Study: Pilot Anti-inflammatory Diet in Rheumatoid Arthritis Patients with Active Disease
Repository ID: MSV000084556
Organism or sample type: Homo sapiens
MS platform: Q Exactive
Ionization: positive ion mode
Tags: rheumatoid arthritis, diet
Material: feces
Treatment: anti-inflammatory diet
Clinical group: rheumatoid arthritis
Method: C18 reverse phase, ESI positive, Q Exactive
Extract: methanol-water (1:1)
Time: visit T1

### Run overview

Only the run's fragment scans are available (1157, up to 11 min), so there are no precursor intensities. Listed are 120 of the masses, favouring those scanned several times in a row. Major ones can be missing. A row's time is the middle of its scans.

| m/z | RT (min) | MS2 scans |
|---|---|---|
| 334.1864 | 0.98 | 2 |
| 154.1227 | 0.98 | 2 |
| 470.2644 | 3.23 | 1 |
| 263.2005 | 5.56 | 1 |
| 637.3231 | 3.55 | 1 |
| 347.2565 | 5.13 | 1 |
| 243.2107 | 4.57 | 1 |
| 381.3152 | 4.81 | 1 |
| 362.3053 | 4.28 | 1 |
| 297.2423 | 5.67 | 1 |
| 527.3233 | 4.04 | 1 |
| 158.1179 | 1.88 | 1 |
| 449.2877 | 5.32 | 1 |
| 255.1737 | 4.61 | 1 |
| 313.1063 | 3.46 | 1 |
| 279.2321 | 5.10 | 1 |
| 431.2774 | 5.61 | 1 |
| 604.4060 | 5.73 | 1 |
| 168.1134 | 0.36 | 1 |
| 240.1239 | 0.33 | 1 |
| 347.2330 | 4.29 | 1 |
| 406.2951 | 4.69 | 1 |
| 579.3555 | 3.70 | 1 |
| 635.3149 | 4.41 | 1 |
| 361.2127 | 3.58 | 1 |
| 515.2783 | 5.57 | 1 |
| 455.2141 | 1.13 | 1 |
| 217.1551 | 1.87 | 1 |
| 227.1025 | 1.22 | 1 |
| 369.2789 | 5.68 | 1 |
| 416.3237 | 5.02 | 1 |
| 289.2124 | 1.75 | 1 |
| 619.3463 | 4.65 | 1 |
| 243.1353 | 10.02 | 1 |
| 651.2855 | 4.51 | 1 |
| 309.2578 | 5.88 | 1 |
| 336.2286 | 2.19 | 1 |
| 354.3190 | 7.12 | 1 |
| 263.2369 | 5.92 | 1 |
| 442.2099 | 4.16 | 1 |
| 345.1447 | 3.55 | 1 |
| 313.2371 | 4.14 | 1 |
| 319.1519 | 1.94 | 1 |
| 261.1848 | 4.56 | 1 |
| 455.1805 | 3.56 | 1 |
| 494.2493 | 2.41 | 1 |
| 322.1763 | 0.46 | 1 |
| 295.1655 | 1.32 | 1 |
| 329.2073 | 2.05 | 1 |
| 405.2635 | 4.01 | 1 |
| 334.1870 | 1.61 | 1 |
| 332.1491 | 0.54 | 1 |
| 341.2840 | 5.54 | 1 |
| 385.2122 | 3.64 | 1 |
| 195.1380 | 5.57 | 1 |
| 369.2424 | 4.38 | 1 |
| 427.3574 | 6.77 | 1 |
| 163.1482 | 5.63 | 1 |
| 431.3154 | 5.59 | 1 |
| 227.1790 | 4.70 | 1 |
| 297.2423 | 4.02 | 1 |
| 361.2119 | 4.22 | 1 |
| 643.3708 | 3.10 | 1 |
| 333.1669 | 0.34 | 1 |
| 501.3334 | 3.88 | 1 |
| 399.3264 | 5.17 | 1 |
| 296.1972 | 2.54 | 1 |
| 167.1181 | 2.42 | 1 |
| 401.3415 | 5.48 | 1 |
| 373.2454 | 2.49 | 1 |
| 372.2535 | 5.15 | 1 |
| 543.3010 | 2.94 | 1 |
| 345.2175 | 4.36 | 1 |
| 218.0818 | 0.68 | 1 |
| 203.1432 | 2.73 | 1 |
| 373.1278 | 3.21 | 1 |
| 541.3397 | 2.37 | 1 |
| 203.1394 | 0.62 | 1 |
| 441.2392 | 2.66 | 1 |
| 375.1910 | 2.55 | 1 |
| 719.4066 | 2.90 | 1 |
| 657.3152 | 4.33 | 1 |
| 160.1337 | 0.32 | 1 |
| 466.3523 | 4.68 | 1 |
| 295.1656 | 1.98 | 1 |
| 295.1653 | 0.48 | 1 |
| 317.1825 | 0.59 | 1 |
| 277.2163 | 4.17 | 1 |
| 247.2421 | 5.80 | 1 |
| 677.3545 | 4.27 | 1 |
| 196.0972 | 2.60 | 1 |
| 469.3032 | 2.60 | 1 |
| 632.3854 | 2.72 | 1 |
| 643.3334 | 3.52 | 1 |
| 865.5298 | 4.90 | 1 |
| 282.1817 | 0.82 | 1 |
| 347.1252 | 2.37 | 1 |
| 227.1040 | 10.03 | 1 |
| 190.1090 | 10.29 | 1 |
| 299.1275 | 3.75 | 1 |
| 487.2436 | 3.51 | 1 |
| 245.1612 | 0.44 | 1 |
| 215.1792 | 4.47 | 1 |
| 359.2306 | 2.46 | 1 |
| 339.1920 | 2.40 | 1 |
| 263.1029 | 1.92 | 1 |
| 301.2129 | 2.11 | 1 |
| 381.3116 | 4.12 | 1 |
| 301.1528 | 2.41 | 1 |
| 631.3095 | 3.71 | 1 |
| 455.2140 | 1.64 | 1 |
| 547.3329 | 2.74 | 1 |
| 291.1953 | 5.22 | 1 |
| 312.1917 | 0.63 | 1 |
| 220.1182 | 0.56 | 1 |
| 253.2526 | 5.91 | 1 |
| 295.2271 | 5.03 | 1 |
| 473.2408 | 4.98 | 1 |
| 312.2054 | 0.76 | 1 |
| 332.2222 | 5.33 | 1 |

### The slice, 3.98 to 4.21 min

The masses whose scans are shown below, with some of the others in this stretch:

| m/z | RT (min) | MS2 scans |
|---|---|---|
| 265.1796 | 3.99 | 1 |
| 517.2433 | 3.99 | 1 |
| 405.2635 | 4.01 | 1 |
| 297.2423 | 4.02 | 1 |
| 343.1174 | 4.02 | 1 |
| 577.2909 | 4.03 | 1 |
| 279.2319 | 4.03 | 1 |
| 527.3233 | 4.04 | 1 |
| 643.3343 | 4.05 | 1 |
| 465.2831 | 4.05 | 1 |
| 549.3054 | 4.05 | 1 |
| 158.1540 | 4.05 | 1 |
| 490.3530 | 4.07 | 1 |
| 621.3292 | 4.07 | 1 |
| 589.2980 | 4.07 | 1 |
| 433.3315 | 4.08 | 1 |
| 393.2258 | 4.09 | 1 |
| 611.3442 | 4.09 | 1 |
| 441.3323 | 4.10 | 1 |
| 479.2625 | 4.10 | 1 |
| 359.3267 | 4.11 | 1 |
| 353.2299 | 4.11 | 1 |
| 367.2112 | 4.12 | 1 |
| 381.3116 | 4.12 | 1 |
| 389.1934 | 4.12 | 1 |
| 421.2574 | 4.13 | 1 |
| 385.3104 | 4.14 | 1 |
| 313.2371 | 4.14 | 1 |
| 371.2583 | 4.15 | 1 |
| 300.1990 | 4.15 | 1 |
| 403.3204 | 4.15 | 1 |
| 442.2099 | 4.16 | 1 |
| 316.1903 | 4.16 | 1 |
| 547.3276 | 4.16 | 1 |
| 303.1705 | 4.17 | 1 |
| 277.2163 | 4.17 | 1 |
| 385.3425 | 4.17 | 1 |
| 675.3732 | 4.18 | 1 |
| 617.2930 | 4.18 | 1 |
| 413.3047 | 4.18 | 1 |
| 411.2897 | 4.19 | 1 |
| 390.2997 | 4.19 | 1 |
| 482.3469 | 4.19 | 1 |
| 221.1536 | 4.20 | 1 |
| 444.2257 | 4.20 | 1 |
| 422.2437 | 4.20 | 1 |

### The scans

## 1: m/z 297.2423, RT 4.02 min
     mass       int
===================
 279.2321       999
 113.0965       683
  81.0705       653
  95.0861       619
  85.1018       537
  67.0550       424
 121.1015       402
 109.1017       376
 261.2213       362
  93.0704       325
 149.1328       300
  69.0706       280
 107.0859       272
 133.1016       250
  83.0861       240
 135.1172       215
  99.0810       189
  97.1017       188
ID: Ion formula C18H33O3+; adduct and structure open.
Fragment ions: 67.0550: C5H7+ | 69.0706: C5H9+ | 81.0705: C6H9+ | 83.0861: C6H11+ | 85.1018: C6H13+ | 93.0704: C7H9+ | 95.0861: C7H11+ | 97.1017: C7H13+ | 99.0810: C6H11O+ (C12H22O2 lost) | 107.0859: C8H11+ (C10H22O3 lost) | 109.1017: C8H13+ (C10H20O3 lost) | 113.0965: C7H13O+ (C11H20O2 lost) | 121.1015: C9H13+ (C9H20O3 lost) | 133.1016: C10H13+ | 135.1172: C10H15+ (C8H18O3 lost) | 149.1328: C11H17+ (C7H16O3 lost) | 261.2213: C18H29O+ (2 H2O lost) | 279.2321: C18H31O2+ (H2O lost)

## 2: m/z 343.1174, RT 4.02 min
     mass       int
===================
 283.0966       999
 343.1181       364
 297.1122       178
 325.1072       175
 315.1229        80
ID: Ion formula C19H19O6+; adduct and structure open.
Fragment ions: 283.0966: C17H15O4+ (C2H4O2 lost) | 297.1122: C18H17O4+ (CH2O2 lost) | 315.1229: C18H19O5+ (CO lost) | 325.1072: C19H17O5+ (H2O lost) | 343.1181: precursor

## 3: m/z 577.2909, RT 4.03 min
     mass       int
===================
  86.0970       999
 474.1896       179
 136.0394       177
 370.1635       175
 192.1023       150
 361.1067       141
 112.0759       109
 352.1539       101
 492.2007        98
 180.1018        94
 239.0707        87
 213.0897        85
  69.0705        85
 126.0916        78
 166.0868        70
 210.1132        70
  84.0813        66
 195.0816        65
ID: Ion C33H41N2O7+, likely [M+H]+ of C33H40N2O7; structure open.
Fragment ions: 69.0705: C5H9+ | 84.0813: C5H10N+ | 86.0970: C5H12N+ | 112.0759: C6H10NO+ | 126.0916: C7H12NO+ | 136.0394: C7H6NO2+ | 166.0868: C9H12NO2+ | 180.1018: C10H14NO2+ | 192.1023: C11H14NO2+ | 195.0816: C14H11O+ | 210.1132: C11H16NO3+ | 239.0707: C15H11O3+ | 352.1539: C21H22NO4+ | 361.1067: C22H17O5+ | 492.2007: C28H30NO7+ (C5H11N lost)

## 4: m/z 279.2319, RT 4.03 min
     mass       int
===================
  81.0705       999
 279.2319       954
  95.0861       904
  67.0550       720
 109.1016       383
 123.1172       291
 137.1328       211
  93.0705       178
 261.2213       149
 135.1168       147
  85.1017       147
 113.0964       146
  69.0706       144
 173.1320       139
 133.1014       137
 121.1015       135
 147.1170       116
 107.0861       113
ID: Ion formula C18H31O2+; adduct and structure open. Likely class: Fatty Acyls.
Fragment ions: 67.0550: C5H7+ | 69.0706: C5H9+ | 81.0705: C6H9+ (C12H22O2 lost) | 85.1017: C6H13+ (C12H18O2 lost) | 93.0705: C7H9+ (C11H22O2 lost) | 95.0861: C7H11+ (C11H20O2 lost) | 107.0861: C8H11+ (C10H20O2 lost) | 109.1016: C8H13+ (C10H18O2 lost) | 113.0964: C7H13O+ (C11H18O lost) | 121.1015: C9H13+ (C9H18O2 lost) | 123.1172: C9H15+ (C9H16O2 lost) | 133.1014: C10H13+ (C8H18O2 lost) | 135.1168: C10H15+ (C8H16O2 lost) | 137.1328: C10H17+ (C8H14O2 lost) | 147.1170: C11H15+ (C7H16O2 lost) | 261.2213: C18H29O+ (H2O lost) | 279.2319: precursor

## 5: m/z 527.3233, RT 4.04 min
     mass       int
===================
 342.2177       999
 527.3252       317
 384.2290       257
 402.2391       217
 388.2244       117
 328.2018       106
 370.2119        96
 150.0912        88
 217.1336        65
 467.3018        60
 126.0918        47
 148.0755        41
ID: Candidate ion formulas, none certain: C29H43N4O5+ 0.35.

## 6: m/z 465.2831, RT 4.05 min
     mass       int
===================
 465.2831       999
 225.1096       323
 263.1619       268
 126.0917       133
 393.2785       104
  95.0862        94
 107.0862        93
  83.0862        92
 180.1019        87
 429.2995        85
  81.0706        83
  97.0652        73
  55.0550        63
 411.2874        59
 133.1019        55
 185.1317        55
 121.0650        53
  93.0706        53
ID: Best ion formula, uncertain: C24H42NaO7+.
Fragment ions: 55.0550: C4H7+ | 81.0706: C6H9+ | 83.0862: C6H11+ | 93.0706: C7H9+ | 95.0862: C7H11+ | 97.0652: C6H9O+ | 107.0862: C8H11+ | 121.0650: C8H9O+ | 133.1019: C10H13+ | 225.1096: C10H18NaO4+ | 263.1619: C14H24NaO3+ | 465.2831: precursor

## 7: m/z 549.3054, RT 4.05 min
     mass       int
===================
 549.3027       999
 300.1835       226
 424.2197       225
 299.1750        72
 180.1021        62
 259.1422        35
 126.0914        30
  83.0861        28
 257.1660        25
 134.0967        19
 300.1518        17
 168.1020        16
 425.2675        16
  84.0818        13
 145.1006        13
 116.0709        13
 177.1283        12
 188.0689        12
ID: Low-mass fragments fit 134.0967 C9H12N+, 116.0709 C5H10NO2+, 84.0818 C5H10N+, 83.0861 C6H11+.

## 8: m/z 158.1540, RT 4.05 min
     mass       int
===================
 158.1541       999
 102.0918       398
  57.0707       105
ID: Ion C9H20NO+, likely [M+H]+ of C9H19NO; structure open.
Fragment ions: 57.0707: C4H9+ (C5H11NO lost) | 102.0918: C5H12NO+ (C4H8 lost) | 158.1541: precursor

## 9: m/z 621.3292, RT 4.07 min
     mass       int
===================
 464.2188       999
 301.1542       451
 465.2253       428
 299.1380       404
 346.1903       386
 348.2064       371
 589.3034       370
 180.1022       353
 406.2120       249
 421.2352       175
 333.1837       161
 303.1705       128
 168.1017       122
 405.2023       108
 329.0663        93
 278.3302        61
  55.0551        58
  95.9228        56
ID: Ion C34H45N4O7+, likely [M+H]+ of C34H44N4O7; structure open.
Fragment ions: 55.0551: C4H7+ | 168.1017: C9H14NO2+ | 180.1022: C10H14NO2+ | 299.1380: C14H21NO6+• | 301.1542: C17H21N2O3+ | 303.1705: C17H23N2O3+ | 333.1837: C21H23N3O+• | 346.1903: C19H26N2O4+• | 348.2064: C22H26N3O+ | 405.2023: C21H29N2O6+ | 406.2120: C24H28N3O3+ | 421.2352: C22H33N2O6+ | 464.2188: C26H30N3O5+ (C8H15NO2 lost) | 465.2253: C26H31N3O5+• | 589.3034: C33H41N4O6+ (CH4O lost)

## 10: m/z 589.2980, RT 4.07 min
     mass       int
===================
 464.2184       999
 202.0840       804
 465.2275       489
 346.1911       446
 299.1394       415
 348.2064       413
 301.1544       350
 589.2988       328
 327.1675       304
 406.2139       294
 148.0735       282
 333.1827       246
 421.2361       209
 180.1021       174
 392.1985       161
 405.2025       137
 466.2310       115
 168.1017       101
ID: Ion C31H42N4NaO6+, likely [M+Na]+ of C31H42N4O6; structure open.
Fragment ions: 148.0735: C7H11NNaO+ | 168.1017: C9H14NO2+ | 180.1021: C10H14NO2+ | 202.0840: C10H13NNaO2+ | 299.1394: C17H19N2O3+ | 589.2988: precursor

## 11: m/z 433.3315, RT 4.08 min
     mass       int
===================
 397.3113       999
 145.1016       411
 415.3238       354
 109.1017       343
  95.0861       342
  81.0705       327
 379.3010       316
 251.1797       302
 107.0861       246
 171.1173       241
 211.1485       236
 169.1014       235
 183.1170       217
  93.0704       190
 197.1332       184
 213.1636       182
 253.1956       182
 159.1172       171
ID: Ion formula C27H45O4+; adduct and structure open. Likely class: Steroids and steroid derivatives.
Fragment ions: 81.0705: C6H9+ | 93.0704: C7H9+ | 95.0861: C7H11+ | 107.0861: C8H11+ | 109.1017: C8H13+ | 145.1016: C11H13+ | 159.1172: C12H15+ | 169.1014: C13H13+ | 171.1173: C13H15+ | 183.1170: C14H15+ | 197.1332: C15H17+ | 211.1485: C16H19+ | 213.1636: C16H21+ | 379.3010: C27H39O+ (3 H2O lost) | 397.3113: C27H41O2+ (2 H2O lost)

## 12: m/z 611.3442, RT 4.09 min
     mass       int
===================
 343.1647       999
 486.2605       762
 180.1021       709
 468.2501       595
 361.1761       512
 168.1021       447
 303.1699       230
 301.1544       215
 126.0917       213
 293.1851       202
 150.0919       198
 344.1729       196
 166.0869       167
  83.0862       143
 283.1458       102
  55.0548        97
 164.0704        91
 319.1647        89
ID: Ion C33H47N4O7+, likely [M+H]+ of C33H46N4O7; structure open. Likely class: Tetrapyrroles and derivatives.
Fragment ions: 55.0548: C4H7+ | 83.0862: C6H11+ | 126.0917: C7H12NO+ | 150.0919: C9H12NO+ | 164.0704: C9H10NO2+ | 166.0869: C9H12NO2+ | 168.1021: C9H14NO2+ | 180.1021: C10H14NO2+ | 283.1458: C17H19N2O2+ | 301.1544: C17H21N2O3+ | 303.1699: C17H23N2O3+ | 319.1647: C17H23N2O4+ | 343.1647: C19H23N2O4+ | 344.1729: C16H26NO7+ | 361.1761: C19H25N2O5+ | 468.2501: C26H34N3O5+ (C7H13NO2 lost) | 486.2605: C26H36N3O6+ (C7H11NO lost)

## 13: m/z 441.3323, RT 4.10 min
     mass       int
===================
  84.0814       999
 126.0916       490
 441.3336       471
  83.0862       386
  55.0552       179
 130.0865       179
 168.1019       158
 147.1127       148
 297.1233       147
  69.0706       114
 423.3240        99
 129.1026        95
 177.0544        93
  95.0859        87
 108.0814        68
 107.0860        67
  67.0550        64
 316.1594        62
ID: Ion C24H45N2O5+, likely [M+H]+ of C24H44N2O5; structure open. Likely class: Carboxylic acids and derivatives.
Fragment ions: 55.0552: C4H7+ | 67.0550: C5H7+ | 69.0706: C5H9+ | 83.0862: C6H11+ | 84.0814: C5H10N+ | 95.0859: C7H11+ | 107.0860: C8H11+ | 108.0814: C7H10N+ | 126.0916: C7H12NO+ | 129.1026: C6H13N2O+ | 130.0865: C6H12NO2+ | 147.1127: C6H15N2O2+ | 168.1019: C9H14NO2+ | 177.0544: C10H9O3+ | 423.3240: C24H43N2O4+ (H2O lost) | 441.3336: precursor

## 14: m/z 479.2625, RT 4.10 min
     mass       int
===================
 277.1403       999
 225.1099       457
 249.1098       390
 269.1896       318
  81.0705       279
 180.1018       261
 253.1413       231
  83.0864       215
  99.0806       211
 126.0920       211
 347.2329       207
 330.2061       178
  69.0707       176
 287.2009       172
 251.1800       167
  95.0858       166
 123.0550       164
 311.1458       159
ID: Low-mass fragments fit 126.0920 C7H12NO+, 99.0806 C6H11O+, 95.0858 C7H11+, 83.0864 C6H11+, 81.0705 C6H9+, 69.0707 C5H9+.

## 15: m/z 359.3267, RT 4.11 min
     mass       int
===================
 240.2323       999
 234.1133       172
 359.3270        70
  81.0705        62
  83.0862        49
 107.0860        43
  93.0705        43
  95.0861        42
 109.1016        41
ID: [M]+ of C20H43N2O3; a weak lead is CCCCCCCCCCCC(=O)NCCC[N+](C)(C)CC(O)CO or something close to it. Likely class: Fatty Acyls.
Fragment ions: 81.0705: C6H9+ | 83.0862: C6H11+ | 93.0705: C7H9+ | 95.0861: C7H11+ | 107.0860: C8H11+ | 109.1016: C8H13+ | 240.2323: C15H30NO+ (C5H13NO2 lost) | 359.3270: precursor

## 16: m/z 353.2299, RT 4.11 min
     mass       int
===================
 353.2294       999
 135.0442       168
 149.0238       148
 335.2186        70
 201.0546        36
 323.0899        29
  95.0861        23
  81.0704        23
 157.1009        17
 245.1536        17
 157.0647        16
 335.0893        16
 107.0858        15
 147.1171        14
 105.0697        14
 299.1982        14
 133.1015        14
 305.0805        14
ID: Best ion formula, uncertain: C18H34NaO5+.
Fragment ions: 81.0704: C6H9+ | 95.0861: C7H11+ | 105.0697: C8H9+ | 107.0858: C8H11+ | 133.1015: C10H13+ | 135.0442: C8H7O2+ | 147.1171: C11H15+ | 157.1009: C12H13+ | 335.2186: C18H32NaO4+ (H2O lost) | 353.2294: precursor

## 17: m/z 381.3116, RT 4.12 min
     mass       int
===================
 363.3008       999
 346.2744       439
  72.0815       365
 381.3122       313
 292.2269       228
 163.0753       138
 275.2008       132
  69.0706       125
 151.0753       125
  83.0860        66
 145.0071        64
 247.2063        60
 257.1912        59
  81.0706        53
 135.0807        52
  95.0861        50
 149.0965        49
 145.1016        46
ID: Ion formula C22H41N2O3+; adduct and structure open.
Fragment ions: 69.0706: C5H9+ | 72.0815: C4H10N+ | 81.0706: C6H9+ | 83.0860: C6H11+ | 95.0861: C7H11+ | 135.0807: C9H11O+ | 145.1016: C11H13+ | 149.0965: C10H13O+ | 151.0753: C9H11O2+ | 163.0753: C10H11O2+ | 247.2063: C17H27O+ (C5H14N2O2 lost) | 292.2269: C18H30NO2+ (C4H11NO lost) | 346.2744: C22H36NO2+ (H2O + NH3 lost) | 363.3008: C22H39N2O2+ (H2O lost) | 381.3122: precursor

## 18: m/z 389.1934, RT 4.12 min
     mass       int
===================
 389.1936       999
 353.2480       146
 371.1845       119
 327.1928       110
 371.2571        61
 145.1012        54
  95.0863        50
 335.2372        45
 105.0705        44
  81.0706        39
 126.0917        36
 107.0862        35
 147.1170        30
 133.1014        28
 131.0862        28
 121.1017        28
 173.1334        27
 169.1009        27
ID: Best ion formula, uncertain: C20H30NaO6+.
Fragment ions: 81.0706: C6H9+ | 95.0863: C7H11+ | 105.0705: C8H9+ | 107.0862: C8H11+ | 121.1017: C9H13+ | 131.0862: C10H11+ | 133.1014: C10H13+ | 145.1012: C11H13+ | 147.1170: C11H15+ | 169.1009: C13H13+ | 173.1334: C13H17+ | 327.1928: C19H28NaO3+ (CH2O3 lost) | 371.1845: C20H28NaO5+ (H2O lost) | 389.1936: precursor

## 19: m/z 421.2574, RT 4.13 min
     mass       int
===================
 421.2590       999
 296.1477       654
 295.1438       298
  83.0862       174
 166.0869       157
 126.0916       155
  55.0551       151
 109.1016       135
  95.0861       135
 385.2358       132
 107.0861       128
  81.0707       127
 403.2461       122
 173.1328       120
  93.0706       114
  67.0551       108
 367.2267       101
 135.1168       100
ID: Losses from the precursor: 2 H2O to 385.2358, 3 H2O to 367.2267. Low-mass fragments fit 173.1328 C13H17+, 135.1168 C10H15+, 126.0916 C7H12NO+, 109.1016 C8H13+, 107.0861 C8H11+, 95.0861 C7H11+, 93.0706 C7H9+, 83.0862 C6H11+, 81.0707 C6H9+, 67.0551 C5H7+, 55.0551 C4H7+.

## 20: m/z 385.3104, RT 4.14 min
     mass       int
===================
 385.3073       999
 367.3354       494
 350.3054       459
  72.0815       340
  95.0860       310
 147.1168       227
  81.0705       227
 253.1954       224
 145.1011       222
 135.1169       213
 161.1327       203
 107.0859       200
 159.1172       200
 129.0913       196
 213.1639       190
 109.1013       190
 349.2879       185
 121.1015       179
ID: Low-mass fragments fit 161.1327 C12H17+, 159.1172 C12H15+, 147.1168 C11H15+, 145.1011 C11H13+, 135.1169 C10H15+, 129.0913 C7H13O2+, 121.1015 C9H13+, 109.1013 C8H13+, 107.0859 C8H11+, 95.0860 C7H11+, 81.0705 C6H9+, 72.0815 C4H10N+.

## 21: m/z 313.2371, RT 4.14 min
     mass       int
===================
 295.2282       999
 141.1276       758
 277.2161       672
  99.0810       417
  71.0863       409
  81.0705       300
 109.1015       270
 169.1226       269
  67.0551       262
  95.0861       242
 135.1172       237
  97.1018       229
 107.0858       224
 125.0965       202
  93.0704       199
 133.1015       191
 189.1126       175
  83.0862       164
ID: Level 3: related to FA 18:2;O, with +O (+15.9949 Da). Likely C18H32O4, observed as [M+H]+. The link is tentative.
Fragment ions: 67.0551: C5H7+ | 71.0863: C5H11+ | 81.0705: C6H9+ | 83.0862: C6H11+ | 93.0704: C7H9+ | 95.0861: C7H11+ | 97.1018: C7H13+ | 99.0810: C6H11O+ | 107.0858: C8H11+ | 109.1015: C8H13+ | 125.0965: C8H13O+ (C10H20O3 lost) | 133.1015: C10H13+ | 135.1172: C10H15+ (C8H18O4 lost) | 169.1226: C10H17O2+ (C8H16O2 lost) | 277.2161: C18H29O2+ (2 H2O lost) | 295.2282: C18H31O3+ (H2O lost)

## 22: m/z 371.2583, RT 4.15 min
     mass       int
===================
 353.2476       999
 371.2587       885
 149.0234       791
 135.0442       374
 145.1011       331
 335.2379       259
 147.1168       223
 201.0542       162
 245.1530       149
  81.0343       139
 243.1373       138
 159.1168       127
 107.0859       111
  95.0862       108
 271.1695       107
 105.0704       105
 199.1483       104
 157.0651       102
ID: Ion formula C24H35O3+; adduct and structure open. Likely class: Steroids and steroid derivatives. May be an in-source fragment.
Fragment ions: 81.0343: C5H5O+ | 95.0862: C7H11+ | 105.0704: C8H9+ | 107.0859: C8H11+ | 135.0442: C8H7O2+ | 145.1011: C11H13+ | 147.1168: C11H15+ | 149.0234: C8H5O3+ | 157.0651: C11H9O+ | 159.1168: C12H15+ | 199.1483: C15H19+ (C9H16O3 lost) | 201.0542: C12H9O3+ (C12H26 lost) | 271.1695: C18H23O2+ (C6H12O lost) | 335.2379: C24H31O+ (2 H2O lost) | 353.2476: C24H33O2+ (H2O lost) | 371.2587: precursor

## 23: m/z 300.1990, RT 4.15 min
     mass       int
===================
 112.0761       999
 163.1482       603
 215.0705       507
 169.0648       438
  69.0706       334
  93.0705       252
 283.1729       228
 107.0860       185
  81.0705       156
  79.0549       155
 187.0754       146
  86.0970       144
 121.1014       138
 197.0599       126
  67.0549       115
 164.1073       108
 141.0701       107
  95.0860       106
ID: Ion formula C16H30NO2S+; adduct and structure open. A better scan would help confirm this.
Fragment ions: 67.0549: C5H7+ | 69.0706: C5H9+ | 79.0549: C6H7+ | 81.0705: C6H9+ | 86.0970: C5H12N+ | 93.0705: C7H9+ | 95.0860: C7H11+ | 107.0860: C8H11+ (C8H19NO2S lost) | 112.0761: C6H10NO+ (C10H20OS lost) | 121.1014: C9H13+ (C7H17NO2S lost) | 141.0701: C11H9+ | 163.1482: C12H19+ (C4H11NO2S lost) | 164.1073: C10H14NO+ | 283.1729: C16H27O2S+ (NH3 lost)

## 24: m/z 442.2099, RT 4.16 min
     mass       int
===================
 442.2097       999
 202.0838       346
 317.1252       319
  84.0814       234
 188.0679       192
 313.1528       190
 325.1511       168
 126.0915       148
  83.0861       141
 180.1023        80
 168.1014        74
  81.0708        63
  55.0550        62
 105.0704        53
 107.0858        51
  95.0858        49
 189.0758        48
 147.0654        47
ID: Ion C25H29N3NaO3+, likely [M+Na]+ of C25H29N3O3; structure open. A better scan would help confirm this.
Fragment ions: 55.0550: C4H7+ | 81.0708: C6H9+ | 83.0861: C6H11+ | 84.0814: C5H10N+ | 95.0858: C7H11+ | 105.0704: C8H9+ | 107.0858: C8H11+ | 126.0915: C7H12NO+ | 168.1014: C9H14NO2+ | 180.1023: C10H14NO2+ | 188.0679: C9H11NNaO2+ | 189.0758: C9H12NNaO2+• | 202.0838: C10H13NNaO2+ | 313.1528: C16H22N2NaO3+ (C9H7N lost) | 442.2097: precursor

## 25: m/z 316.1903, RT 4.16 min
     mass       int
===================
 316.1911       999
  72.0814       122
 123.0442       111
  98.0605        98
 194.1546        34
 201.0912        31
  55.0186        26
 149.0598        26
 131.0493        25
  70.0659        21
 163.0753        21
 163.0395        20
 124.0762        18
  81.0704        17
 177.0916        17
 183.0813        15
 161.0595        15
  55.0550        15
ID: Ion formula C19H26NO3+; adduct and structure open.
Fragment ions: 55.0186: C3H3O+ | 55.0550: C4H7+ | 70.0659: C4H8N+ | 72.0814: C4H10N+ | 81.0704: C6H9+ | 98.0605: C5H8NO+ | 123.0442: C7H7O2+ (C12H19NO lost) | 124.0762: C7H10NO+ (C12H16O2 lost) | 131.0493: C9H7O+ (C10H19NO2 lost) | 149.0598: C9H9O2+ (C10H17NO lost) | 161.0595: C10H9O2+ (C9H17NO lost) | 163.0395: C9H7O3+ (C10H19N lost) | 163.0753: C10H11O2+ (C9H15NO lost) | 177.0916: C11H13O2+ (C8H13NO lost) | 183.0813: C13H11O+ (C6H15NO2 lost) | 194.1546: C12H20NO+ (C7H6O2 lost) | 201.0912: C13H13O2+ (C6H13NO lost) | 316.1911: precursor
Structure candidates for C19H25NO3 [M+H]+, most likely first: O=C(C=CC=CCCCCc1ccc(O)c(O)c1)N1CCCC1 (in silico) (18%) | something else (82%)

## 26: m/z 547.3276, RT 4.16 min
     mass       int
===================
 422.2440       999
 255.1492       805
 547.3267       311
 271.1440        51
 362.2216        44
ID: Ion C32H43N4O4+, likely [M+H]+ of C32H42N4O4; structure open. Likely class: Tetrapyrroles and derivatives.
Fragment ions: 255.1492: C16H19N2O+ | 271.1440: C16H19N2O2+ | 422.2440: C25H32N3O3+ (C7H11NO lost) | 547.3267: precursor

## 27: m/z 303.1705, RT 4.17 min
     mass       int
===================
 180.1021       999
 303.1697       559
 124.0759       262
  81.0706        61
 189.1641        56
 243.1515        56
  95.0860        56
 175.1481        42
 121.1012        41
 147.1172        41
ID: Ion formula C17H23N2O3+; adduct and structure open.
Fragment ions: 81.0706: C6H9+ | 95.0860: C7H11+ | 121.1012: C9H13+ (C8H10N2O3 lost) | 124.0759: C7H10NO+ (C10H13NO2 lost) | 147.1172: C11H15+ (C6H8N2O3 lost) | 175.1481: C13H19+ (C4H4N2O3 lost) | 180.1021: C10H14NO2+ (C7H9NO lost) | 189.1641: C14H21+ (C3H2N2O3 lost) | 303.1697: precursor

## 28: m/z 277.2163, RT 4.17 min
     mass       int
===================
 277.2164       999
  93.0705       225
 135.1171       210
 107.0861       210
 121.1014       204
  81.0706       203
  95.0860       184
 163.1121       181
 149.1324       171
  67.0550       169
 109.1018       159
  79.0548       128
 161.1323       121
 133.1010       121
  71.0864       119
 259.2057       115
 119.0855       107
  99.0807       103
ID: Comes out with scan 21, and the two masses fit one molecule, C18H32O4, as [M+H]+ there and [M+H-2H2O]+ here. The ion is then C18H29O2+.
Fragment ions: 67.0550: C5H7+ | 71.0864: C5H11+ | 79.0548: C6H7+ (C12H22O2 lost) | 81.0706: C6H9+ (C12H20O2 lost) | 93.0705: C7H9+ (C11H20O2 lost) | 95.0860: C7H11+ (C11H18O2 lost) | 99.0807: C6H11O+ (C12H18O lost) | 107.0861: C8H11+ (C10H18O2 lost) | 109.1018: C8H13+ (C10H16O2 lost) | 119.0855: C9H11+ (C9H18O2 lost) | 121.1014: C9H13+ (C9H16O2 lost) | 133.1010: C10H13+ (C8H16O2 lost) | 135.1171: C10H15+ (C8H14O2 lost) | 149.1324: C11H17+ (C7H12O2 lost) | 161.1323: C12H17+ (C6H12O2 lost) | 163.1121: C11H15O+ (C7H14O lost) | 259.2057: C18H27O+ (H2O lost) | 277.2164: precursor

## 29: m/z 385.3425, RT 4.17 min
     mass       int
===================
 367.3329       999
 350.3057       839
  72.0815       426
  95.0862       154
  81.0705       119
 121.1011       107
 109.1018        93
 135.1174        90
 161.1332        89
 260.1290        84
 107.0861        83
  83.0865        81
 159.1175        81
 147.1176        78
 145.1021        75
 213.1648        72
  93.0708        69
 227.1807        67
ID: Ion C22H45N2O3+, likely [M+H]+ of C22H44N2O3; structure open.
Fragment ions: 72.0815: C4H10N+ | 81.0705: C6H9+ | 83.0865: C6H11+ | 93.0708: C7H9+ | 95.0862: C7H11+ | 107.0861: C8H11+ | 109.1018: C8H13+ | 121.1011: C9H13+ | 135.1174: C10H15+ | 145.1021: C11H13+ | 147.1176: C11H15+ | 159.1175: C12H15+ | 161.1332: C12H17+ | 350.3057: C22H40NO2+ (H2O + NH3 lost) | 367.3329: C22H43N2O2+ (H2O lost)

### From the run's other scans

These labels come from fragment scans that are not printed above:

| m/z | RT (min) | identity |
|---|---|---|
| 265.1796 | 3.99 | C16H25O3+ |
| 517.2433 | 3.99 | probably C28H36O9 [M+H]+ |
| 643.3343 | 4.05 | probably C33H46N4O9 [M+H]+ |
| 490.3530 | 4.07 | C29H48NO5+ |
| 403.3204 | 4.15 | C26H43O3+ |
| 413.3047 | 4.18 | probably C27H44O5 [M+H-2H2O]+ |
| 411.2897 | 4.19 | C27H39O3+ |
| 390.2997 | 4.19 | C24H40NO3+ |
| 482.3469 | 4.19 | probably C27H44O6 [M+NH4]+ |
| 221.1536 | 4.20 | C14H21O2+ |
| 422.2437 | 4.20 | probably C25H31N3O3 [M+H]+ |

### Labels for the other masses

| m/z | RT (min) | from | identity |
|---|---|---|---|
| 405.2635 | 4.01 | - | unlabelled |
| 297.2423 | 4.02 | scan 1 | C18H33O3+ |
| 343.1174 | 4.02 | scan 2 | C19H19O6+ |
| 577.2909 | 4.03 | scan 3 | probably C33H40N2O7 [M+H]+ |
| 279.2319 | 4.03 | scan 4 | C18H31O2+ |
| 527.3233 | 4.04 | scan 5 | unlabelled |
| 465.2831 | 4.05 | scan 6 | tentatively C24H42NaO7+ |
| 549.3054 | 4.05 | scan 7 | unlabelled |
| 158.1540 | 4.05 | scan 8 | probably C9H19NO [M+H]+ |
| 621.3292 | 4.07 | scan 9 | probably C34H44N4O7 [M+H]+ |
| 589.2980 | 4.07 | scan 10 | probably C31H42N4O6 [M+Na]+ |
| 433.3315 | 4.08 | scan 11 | C27H45O4+ |
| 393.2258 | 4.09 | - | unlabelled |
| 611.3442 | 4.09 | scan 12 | probably C33H46N4O7 [M+H]+ |
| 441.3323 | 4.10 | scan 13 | probably C24H44N2O5 [M+H]+ |
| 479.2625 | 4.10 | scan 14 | unlabelled |
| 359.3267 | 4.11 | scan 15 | tentatively CCCCCCCCCCCC(=O)NCCC[N+](C)(C)CC(O)CO or an isomer, C20H43N2O3 [M]+, usually a lab contaminant |
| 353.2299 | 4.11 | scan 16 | tentatively C18H34NaO5+ |
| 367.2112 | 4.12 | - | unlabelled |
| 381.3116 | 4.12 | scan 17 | C22H41N2O3+ |
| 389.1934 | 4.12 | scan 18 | tentatively C20H30NaO6+ |
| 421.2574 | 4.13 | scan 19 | unlabelled |
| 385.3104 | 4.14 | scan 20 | unlabelled |
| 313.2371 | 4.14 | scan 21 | probably C18H32O4 [M+H]+ |
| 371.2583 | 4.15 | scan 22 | C24H35O3+ |
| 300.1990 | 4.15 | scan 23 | probably C16H30NO2S+ |
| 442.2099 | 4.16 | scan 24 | probably C25H29N3O3 [M+Na]+ |
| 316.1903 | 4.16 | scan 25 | C19H26NO3+ |
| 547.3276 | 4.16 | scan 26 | probably C32H42N4O4 [M+H]+ |
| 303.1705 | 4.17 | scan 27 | C17H23N2O3+ |
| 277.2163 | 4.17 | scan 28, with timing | probably [M+H-2H2O]+ of the molecule that gives 313.2371 (C18H32O4) |
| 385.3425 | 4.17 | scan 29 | probably C22H44N2O3 [M+H]+ |
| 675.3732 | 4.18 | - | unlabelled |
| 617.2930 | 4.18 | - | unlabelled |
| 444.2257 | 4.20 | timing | probably [M+Na]+ of the molecule that gives 422.2437 (C25H31N3O3) |

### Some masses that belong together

- At 4.14 min, 2 masses probably come from one molecule, C18H32O4: 313.2371 [M+H]+ and 277.2163 [M+H-2H2O]+.
- At 4.20 min, 2 masses probably come from one molecule, C25H31N3O3: 422.2437 [M+H]+ and 444.2257 [M+Na]+.